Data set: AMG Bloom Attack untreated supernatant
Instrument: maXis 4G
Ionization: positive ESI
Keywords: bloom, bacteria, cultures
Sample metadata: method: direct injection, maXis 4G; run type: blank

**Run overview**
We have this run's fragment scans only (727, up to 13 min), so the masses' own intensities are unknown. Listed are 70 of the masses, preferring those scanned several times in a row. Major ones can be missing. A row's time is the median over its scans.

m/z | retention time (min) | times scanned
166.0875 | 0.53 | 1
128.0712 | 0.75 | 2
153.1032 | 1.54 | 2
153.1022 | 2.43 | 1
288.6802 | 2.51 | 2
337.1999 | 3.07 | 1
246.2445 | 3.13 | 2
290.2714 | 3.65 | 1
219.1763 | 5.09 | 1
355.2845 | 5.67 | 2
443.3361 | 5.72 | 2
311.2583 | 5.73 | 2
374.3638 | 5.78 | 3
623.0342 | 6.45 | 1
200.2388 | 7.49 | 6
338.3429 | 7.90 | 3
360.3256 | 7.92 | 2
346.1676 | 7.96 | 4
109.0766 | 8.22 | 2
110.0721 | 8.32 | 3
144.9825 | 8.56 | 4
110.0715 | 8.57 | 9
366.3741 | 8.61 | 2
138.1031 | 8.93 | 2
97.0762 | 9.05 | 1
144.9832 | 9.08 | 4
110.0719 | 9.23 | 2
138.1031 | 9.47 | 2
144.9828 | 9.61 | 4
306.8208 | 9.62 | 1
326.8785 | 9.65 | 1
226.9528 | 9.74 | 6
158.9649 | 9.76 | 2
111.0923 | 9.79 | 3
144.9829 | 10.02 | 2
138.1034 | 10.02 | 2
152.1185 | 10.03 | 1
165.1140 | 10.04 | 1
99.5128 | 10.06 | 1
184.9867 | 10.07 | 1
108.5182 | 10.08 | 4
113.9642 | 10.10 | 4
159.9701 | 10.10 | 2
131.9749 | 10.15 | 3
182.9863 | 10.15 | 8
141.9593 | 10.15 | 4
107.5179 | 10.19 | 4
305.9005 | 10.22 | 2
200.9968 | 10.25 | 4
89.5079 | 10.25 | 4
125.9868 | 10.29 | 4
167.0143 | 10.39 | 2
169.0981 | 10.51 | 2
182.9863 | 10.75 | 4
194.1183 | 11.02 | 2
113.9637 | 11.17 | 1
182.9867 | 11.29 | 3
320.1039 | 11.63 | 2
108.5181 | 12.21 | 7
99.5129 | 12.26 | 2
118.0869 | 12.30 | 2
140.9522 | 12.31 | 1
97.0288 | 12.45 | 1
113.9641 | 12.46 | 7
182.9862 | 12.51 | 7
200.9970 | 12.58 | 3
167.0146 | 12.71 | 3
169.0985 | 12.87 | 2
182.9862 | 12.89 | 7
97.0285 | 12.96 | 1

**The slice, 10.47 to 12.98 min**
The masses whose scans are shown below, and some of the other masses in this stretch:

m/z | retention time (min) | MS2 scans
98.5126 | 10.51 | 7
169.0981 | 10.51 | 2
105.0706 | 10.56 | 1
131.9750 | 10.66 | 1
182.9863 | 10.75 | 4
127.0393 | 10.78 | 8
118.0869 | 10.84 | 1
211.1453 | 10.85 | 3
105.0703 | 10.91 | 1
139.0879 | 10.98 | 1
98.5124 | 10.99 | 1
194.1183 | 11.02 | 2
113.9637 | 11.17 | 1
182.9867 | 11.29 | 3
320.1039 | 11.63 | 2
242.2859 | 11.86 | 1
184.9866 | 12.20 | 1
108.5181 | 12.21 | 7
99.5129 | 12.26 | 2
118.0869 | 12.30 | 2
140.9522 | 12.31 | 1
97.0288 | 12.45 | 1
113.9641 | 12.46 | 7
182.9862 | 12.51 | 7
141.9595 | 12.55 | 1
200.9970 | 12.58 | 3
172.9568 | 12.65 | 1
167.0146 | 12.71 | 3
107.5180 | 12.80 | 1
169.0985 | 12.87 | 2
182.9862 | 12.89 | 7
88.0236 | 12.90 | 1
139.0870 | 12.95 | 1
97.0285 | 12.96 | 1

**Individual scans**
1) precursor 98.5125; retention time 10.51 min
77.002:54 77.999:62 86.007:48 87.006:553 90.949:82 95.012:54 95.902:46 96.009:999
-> Not annotated.

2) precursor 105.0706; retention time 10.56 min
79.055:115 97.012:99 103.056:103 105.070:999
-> Best ion formula, uncertain: C8H9+. A better scan would help confirm this.

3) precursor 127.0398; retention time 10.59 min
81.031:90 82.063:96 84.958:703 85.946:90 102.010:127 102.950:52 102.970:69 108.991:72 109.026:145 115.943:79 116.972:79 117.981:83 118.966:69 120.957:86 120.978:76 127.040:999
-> The ion is C6H7O3+. A better scan would help confirm this.

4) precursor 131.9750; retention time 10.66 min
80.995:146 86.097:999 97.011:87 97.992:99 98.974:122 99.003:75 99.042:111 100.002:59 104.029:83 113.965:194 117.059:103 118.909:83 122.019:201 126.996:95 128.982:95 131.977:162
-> Likely iron adduct ion: FeC2H6NO2+. A better scan would help confirm this.

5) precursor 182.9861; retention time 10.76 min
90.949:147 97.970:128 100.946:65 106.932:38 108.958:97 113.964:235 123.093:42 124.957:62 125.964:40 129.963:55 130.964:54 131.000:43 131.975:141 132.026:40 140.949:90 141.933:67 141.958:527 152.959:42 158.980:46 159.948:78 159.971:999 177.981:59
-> Reads as inorganic or metal-containing ion. A better scan would help confirm this.

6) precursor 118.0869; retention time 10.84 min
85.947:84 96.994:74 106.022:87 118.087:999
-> Best ion formula, uncertain: C5H12NO2+. A better scan would help confirm this.

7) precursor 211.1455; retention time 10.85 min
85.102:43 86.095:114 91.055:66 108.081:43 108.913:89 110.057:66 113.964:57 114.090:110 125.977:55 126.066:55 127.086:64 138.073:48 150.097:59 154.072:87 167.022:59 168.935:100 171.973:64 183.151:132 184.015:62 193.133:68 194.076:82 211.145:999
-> The ion is C11H19N2O2+. A better scan would help confirm this.

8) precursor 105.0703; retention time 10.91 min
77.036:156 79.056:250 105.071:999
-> The ion is C8H9+. A better scan would help confirm this.

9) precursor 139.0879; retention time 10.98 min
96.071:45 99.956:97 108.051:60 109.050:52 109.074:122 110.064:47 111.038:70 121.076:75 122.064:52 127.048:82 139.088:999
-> The ion is C7H11N2O+. A better scan would help confirm this.

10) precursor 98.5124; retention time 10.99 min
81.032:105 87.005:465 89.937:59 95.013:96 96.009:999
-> Unknown.

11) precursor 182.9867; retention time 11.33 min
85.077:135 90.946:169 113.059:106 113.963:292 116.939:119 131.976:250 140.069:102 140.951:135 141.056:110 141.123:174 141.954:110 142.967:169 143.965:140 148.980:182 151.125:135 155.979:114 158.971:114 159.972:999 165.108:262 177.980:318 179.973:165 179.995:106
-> Reads as inorganic or metal-containing ion. A better scan would help confirm this.

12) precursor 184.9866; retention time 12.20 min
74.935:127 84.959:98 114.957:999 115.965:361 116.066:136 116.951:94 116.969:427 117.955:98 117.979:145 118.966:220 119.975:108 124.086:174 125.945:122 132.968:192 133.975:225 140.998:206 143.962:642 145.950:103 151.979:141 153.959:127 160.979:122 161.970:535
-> Reads as inorganic or metal-containing ion.

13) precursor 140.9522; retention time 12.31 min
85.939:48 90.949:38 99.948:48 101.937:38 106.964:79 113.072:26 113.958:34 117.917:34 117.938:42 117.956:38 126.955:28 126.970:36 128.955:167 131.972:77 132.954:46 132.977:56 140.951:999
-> Precursor loses H2S to 106.964.

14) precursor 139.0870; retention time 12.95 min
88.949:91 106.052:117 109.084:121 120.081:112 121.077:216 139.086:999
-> C7H11N2O+; most likely C7H10N2O as [M+H]+. No structure assigned.
Assigned peaks: 106.052 C6H6N2+• | 121.077 C7H9N2+ (H2O lost) | 139.086 precursor

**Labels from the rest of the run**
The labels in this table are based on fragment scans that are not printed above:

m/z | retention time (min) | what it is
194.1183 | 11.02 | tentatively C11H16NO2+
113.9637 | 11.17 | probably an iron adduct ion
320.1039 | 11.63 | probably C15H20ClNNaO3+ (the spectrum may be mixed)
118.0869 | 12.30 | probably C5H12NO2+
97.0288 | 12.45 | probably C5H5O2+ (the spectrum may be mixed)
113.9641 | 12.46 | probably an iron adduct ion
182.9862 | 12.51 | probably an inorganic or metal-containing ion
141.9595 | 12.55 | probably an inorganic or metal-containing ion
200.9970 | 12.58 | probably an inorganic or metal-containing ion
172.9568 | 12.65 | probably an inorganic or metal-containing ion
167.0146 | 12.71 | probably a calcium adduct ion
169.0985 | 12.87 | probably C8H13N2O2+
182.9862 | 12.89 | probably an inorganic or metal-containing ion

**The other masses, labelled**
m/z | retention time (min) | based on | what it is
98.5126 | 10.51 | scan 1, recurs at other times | unlabelled (perhaps background, or a peak's tail)
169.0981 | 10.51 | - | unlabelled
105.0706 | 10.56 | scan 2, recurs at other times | tentatively C8H9+ (perhaps background, or a peak's tail)
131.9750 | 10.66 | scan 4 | probably an iron adduct ion
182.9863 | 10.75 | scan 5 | probably an inorganic or metal-containing ion
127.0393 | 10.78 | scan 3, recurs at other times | probably C6H7O3+ (perhaps background, or a peak's tail)
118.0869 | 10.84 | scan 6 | tentatively C5H12NO2+
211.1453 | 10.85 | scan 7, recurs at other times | probably C11H19N2O2+ (perhaps background, or a peak's tail)
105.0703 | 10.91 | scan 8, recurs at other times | probably C8H9+ (perhaps background, or a peak's tail)
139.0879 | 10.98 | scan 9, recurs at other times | probably C7H11N2O+ (perhaps background, or a peak's tail)
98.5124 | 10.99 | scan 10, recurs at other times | unlabelled (perhaps background, or a peak's tail)
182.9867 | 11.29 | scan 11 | probably an inorganic or metal-containing ion
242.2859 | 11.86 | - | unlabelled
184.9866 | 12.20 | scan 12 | probably an inorganic or metal-containing ion
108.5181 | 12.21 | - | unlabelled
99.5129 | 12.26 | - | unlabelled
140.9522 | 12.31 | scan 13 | unlabelled
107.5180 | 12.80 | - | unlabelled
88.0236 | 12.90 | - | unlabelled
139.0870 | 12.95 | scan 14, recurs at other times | probably C7H10N2O [M+H]+ (perhaps background, or a peak's tail)
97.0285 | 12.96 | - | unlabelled